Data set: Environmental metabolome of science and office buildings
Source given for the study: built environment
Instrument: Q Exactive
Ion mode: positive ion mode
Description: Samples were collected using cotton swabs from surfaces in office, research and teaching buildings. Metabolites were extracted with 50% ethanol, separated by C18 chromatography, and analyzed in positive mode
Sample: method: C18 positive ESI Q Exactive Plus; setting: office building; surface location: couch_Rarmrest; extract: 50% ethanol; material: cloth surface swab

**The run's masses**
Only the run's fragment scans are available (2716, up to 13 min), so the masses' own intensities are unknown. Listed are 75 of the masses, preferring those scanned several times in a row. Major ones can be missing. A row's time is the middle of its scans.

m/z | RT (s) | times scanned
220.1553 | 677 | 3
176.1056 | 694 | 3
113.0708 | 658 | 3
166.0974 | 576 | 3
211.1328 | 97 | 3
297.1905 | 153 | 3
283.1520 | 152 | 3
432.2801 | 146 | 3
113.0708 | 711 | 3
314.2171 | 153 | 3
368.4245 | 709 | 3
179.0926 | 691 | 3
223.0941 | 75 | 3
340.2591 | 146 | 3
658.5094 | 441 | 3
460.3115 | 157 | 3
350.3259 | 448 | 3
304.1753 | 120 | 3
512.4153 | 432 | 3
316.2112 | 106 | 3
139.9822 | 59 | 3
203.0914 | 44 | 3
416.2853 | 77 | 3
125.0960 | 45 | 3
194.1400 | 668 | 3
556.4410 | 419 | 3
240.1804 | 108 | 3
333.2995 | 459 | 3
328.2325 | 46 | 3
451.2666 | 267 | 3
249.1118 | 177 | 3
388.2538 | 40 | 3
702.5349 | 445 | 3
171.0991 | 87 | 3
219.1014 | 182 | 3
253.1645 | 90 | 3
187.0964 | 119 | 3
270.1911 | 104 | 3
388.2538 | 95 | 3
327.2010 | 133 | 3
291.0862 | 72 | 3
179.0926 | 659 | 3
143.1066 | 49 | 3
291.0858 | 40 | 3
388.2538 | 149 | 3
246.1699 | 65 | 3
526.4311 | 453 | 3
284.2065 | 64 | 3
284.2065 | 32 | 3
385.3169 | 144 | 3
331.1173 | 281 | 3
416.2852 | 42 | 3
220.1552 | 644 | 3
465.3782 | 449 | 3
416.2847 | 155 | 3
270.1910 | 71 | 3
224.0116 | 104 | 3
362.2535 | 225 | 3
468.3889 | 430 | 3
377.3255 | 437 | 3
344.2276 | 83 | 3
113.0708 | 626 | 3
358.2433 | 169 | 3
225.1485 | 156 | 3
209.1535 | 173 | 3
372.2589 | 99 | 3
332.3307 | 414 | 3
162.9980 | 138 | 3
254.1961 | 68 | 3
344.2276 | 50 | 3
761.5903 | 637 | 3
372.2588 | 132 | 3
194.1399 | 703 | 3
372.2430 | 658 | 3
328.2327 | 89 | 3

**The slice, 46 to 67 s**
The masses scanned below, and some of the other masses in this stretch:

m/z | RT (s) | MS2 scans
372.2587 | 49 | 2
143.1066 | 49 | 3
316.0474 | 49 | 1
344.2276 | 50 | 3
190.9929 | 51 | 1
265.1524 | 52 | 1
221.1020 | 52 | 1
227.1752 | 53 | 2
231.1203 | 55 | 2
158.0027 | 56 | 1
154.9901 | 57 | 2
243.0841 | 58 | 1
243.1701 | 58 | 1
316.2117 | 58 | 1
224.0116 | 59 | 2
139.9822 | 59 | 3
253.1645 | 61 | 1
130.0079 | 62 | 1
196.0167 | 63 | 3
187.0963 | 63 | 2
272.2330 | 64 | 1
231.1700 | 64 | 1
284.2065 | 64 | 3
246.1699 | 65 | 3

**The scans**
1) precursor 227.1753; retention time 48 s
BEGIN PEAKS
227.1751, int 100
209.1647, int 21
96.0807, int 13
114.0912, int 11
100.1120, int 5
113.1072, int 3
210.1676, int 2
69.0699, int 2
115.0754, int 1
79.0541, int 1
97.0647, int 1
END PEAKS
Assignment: Ion formula C12H23N2O2+; adduct and structure open.
Assigned peaks:
  m/z 69.0699 C5H9+ (C7H14N2O2 lost)
  m/z 96.0807 C6H10N+ (C6H13NO2 lost)
  m/z 100.1120 C6H14N+ (C6H9NO2 lost)
  m/z 113.1072 C6H13N2+ (C6H10O2 lost)
  m/z 114.0912 C6H12NO+ (C6H11NO lost)
  m/z 115.0754 C6H11O2+ (C6H12N2 lost)
  m/z 209.1647 C12H21N2O+ (H2O lost)
  m/z 227.1751 C12H23N2O2+ precursor

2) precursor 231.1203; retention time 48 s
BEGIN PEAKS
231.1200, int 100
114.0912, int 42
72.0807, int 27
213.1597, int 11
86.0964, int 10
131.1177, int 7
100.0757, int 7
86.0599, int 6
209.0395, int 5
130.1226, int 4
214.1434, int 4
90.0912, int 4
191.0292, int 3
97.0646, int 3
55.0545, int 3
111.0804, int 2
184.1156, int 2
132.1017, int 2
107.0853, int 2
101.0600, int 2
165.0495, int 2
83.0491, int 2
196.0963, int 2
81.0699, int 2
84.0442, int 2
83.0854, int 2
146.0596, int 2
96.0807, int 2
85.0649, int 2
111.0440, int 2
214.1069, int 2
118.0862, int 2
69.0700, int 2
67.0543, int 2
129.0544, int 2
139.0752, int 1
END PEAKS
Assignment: Small ions: 114.0912 C6H12NO+, 107.0853 C8H11+, 100.0757 C5H10NO+, 90.0912 C4H12NO+, 86.0964 C5H12N+, 86.0599 C4H8NO+, 72.0807 C4H10N+, 55.0545 C4H7+. No confident formula. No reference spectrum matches.

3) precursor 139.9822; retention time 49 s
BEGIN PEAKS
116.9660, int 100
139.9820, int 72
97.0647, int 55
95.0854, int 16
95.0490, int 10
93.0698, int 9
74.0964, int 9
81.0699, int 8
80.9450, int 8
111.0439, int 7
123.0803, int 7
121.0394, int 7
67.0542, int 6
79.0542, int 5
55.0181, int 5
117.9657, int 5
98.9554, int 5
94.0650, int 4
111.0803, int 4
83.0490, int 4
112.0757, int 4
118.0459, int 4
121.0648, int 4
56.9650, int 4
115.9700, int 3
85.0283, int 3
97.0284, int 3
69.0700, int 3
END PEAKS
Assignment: No confident formula. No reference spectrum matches.

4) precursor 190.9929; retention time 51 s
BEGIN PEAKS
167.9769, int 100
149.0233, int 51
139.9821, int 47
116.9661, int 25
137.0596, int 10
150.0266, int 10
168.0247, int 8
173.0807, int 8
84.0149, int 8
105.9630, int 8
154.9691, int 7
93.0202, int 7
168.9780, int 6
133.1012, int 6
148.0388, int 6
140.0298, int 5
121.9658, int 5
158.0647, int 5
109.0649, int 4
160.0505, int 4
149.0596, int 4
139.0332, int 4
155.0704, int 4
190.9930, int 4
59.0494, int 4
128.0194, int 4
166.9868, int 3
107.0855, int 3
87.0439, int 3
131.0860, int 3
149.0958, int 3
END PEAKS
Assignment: Likely inorganic or metal-containing ion.

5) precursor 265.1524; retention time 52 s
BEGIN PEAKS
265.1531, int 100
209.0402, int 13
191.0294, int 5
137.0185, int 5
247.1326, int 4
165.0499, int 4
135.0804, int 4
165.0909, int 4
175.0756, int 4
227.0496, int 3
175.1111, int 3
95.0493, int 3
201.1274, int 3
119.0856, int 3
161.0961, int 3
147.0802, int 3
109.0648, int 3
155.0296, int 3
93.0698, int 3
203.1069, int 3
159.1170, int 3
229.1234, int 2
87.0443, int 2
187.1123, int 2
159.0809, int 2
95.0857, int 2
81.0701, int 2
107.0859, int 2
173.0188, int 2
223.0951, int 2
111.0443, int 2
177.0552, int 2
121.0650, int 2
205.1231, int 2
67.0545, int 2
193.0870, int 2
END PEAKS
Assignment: Ion formula probably C12H22N2NaO3+. Another ion of the same compound would help confirm this.

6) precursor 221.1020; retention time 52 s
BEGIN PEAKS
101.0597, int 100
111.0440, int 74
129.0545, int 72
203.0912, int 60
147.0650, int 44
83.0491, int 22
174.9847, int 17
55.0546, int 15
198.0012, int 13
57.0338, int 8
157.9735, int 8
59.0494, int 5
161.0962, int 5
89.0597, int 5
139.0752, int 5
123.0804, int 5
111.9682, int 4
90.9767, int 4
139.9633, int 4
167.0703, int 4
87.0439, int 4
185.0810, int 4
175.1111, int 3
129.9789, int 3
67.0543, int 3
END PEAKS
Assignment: Ion formula C9H17O6+; adduct and structure open.
Assigned peaks:
  m/z 55.0546 C4H7+ (C5H10O6 lost)
  m/z 57.0338 C3H5O+ (C6H12O5 lost)
  m/z 59.0494 C3H7O+ (C6H10O5 lost)
  m/z 83.0491 C5H7O+ (C4H10O5 lost)
  m/z 89.0597 C4H9O2+ (C5H8O4 lost)
  m/z 101.0597 C5H9O2+ (C4H8O4 lost)
  m/z 111.0440 C6H7O2+
  m/z 123.0804 C8H11O+
  m/z 129.0545 C6H9O3+ (C3H8O3 lost)
  m/z 139.0752 C8H11O2+
  m/z 147.0650 C6H11O4+ (C3H6O2 lost)
  m/z 167.0703 C9H11O3+ (3 H2O lost)
  m/z 203.0912 C9H15O5+ (H2O lost)

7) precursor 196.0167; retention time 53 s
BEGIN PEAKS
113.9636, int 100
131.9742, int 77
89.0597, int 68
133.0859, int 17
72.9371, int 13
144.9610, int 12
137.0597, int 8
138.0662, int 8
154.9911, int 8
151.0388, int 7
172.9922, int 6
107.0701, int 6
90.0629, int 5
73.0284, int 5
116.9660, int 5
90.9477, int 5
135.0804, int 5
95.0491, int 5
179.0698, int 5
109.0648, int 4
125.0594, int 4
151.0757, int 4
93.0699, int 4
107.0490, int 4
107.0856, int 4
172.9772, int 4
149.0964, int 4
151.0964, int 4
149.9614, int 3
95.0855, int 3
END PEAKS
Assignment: Likely metal adduct ion.

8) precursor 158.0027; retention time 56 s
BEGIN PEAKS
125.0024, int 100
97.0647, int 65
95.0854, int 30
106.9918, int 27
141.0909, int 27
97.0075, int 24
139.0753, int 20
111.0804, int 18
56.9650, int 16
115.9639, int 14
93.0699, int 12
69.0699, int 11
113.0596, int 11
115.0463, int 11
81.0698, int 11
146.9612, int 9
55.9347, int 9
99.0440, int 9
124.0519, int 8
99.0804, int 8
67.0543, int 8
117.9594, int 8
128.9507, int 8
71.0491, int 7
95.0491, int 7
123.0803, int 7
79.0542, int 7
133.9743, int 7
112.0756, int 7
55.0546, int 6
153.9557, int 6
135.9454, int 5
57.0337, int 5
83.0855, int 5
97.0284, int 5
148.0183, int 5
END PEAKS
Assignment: No confident formula. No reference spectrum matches.

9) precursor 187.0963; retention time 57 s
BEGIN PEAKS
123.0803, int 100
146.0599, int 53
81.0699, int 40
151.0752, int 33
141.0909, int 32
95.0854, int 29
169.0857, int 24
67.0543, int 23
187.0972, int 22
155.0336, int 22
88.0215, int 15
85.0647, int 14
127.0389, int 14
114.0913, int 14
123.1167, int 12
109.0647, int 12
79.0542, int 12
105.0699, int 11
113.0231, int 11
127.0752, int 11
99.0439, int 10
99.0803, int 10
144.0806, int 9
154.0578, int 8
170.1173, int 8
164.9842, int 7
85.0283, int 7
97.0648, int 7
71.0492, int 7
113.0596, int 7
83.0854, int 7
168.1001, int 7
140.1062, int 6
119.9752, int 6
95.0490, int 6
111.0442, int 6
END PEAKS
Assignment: Ion C9H15O4+, likely [M+H]+ of C9H14O4; structure open.
Assigned peaks:
  m/z 67.0543 C5H7+ (C4H8O4 lost)
  m/z 71.0492 C4H7O+ (C5H8O3 lost)
  m/z 79.0542 C6H7+ (C3H8O4 lost)
  m/z 81.0699 C6H9+ (C3H6O4 lost)
  m/z 83.0854 C6H11+ (C3H4O4 lost)
  m/z 85.0283 C4H5O2+ (C5H10O2 lost)
  m/z 85.0647 C5H9O+ (C4H6O3 lost)
  m/z 95.0490 C6H7O+ (C3H8O3 lost)
  m/z 95.0854 C7H11+ (C2H4O4 lost)
  m/z 97.0648 C6H9O+ (C3H6O3 lost)
  m/z 99.0439 C5H7O2+ (C4H8O2 lost)
  m/z 99.0803 C6H11O+ (C3H4O3 lost)
  m/z 105.0699 C8H9+
  m/z 109.0647 C7H9O+ (C2H6O3 lost)
  m/z 111.0442 C6H7O2+ (C3H8O2 lost)
  m/z 113.0231 C5H5O3+ (C4H10O lost)
  m/z 113.0596 C6H9O2+ (C3H6O2 lost)
  m/z 123.0803 C8H11O+ (CH2O2 + H2O lost)
  m/z 127.0389 C6H7O3+ (C3H8O lost)
  m/z 127.0752 C7H11O2+ (C2H4O2 lost)
  m/z 141.0909 C8H13O2+ (CH2O2 lost)
  m/z 151.0752 C9H11O2+ (2 H2O lost)
  m/z 169.0857 C9H13O3+ (H2O lost)
  m/z 187.0972 C9H15O4+ precursor

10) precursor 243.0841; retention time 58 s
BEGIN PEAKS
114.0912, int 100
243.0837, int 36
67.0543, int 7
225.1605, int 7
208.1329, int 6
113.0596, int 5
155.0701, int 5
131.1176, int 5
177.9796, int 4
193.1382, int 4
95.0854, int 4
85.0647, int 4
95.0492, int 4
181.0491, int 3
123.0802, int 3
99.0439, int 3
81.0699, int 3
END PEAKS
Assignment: Ion formula C9H16NaO6+; adduct and structure open. Another ion of the same compound would help confirm this. Much of the strong signal is not assigned to this ion.

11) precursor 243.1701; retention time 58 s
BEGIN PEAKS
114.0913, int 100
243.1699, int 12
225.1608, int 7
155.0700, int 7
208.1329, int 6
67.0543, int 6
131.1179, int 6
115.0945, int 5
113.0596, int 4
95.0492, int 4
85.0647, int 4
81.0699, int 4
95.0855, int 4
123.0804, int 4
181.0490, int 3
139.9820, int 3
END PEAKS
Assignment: Ion formula C12H23N2O3+; adduct and structure open.
Assigned peaks:
  m/z 67.0543 C5H7+ (C7H16N2O3 lost)
  m/z 85.0647 C5H9O+ (C7H14N2O2 lost)
  m/z 95.0492 C6H7O+ (C6H16N2O2 lost)
  m/z 113.0596 C6H9O2+ (C6H14N2O lost)
  m/z 114.0913 C6H12NO+ (C6H11NO2 lost)
  m/z 131.1179 C6H15N2O+ (C6H8O2 lost)
  m/z 155.0700 C8H11O3+ (C4H12N2 lost)
  m/z 208.1329 C12H18NO2+ (H2O + NH3 lost)
  m/z 243.1699 C12H23N2O3+ precursor

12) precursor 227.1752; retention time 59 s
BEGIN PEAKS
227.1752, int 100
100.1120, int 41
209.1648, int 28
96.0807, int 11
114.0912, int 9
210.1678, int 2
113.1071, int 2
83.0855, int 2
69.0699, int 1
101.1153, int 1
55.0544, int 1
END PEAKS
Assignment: Ion formula C12H23N2O2+; adduct and structure open.
Assigned peaks:
  m/z 83.0855 C6H11+ (C6H12N2O2 lost)
  m/z 96.0807 C6H10N+ (C6H13NO2 lost)
  m/z 100.1120 C6H14N+ (C6H9NO2 lost)
  m/z 113.1071 C6H13N2+ (C6H10O2 lost)
  m/z 114.0912 C6H12NO+ (C6H11NO lost)
  m/z 209.1648 C12H21N2O+ (H2O lost)
  m/z 227.1752 C12H23N2O2+ precursor

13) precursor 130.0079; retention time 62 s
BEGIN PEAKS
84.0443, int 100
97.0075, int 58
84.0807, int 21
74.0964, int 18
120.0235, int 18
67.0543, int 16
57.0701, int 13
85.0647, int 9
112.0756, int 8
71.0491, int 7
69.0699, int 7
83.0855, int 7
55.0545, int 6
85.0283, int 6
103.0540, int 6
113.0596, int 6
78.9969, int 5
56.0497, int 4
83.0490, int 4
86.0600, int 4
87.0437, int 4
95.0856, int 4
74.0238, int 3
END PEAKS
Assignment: Small ions: 85.0283 C4H5O2+. No confident formula. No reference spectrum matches.

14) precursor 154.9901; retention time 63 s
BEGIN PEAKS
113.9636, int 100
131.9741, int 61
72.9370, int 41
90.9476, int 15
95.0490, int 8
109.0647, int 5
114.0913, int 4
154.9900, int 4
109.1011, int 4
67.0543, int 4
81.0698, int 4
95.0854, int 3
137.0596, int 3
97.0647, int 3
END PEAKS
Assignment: Likely inorganic or metal-containing ion.

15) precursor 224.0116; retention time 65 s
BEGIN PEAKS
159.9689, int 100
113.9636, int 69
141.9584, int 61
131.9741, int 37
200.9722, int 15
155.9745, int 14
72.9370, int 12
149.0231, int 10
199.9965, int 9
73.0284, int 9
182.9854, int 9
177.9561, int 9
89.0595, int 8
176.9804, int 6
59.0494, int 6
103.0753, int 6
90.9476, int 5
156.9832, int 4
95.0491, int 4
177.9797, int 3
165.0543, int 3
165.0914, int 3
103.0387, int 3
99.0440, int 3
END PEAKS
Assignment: Probably not a sample metabolite as such: iron adduct ion, FeC7H10N3O2+.

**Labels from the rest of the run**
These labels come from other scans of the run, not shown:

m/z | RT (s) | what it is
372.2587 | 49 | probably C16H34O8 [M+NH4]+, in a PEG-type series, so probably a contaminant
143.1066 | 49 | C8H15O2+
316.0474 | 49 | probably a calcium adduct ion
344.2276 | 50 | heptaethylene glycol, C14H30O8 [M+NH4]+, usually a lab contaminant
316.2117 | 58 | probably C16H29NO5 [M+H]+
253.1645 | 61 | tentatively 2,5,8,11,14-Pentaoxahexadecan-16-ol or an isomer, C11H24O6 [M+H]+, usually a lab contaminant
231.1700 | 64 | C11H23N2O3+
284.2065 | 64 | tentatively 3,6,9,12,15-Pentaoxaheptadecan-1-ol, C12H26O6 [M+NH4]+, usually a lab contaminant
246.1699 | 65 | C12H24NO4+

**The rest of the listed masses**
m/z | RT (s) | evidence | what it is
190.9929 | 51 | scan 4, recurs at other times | probably an inorganic or metal-containing ion (perhaps background, or a peak's tail)
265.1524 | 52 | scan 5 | tentatively C12H22N2NaO3+
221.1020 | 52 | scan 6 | C9H17O6+
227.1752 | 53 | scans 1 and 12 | C12H23N2O2+
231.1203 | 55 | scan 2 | not assigned
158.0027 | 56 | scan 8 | not assigned
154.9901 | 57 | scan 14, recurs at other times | probably an inorganic or metal-containing ion (perhaps background, or a peak's tail)
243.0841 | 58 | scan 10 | probably C9H16NaO6+ (the spectrum may be mixed)
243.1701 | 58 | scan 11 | C12H23N2O3+
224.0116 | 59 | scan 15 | probably an iron adduct ion
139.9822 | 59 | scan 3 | not assigned
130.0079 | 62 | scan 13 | not assigned
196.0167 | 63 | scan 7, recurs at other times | probably a metal adduct ion (perhaps background, or a peak's tail)
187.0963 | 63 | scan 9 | probably C9H14O4 [M+H]+
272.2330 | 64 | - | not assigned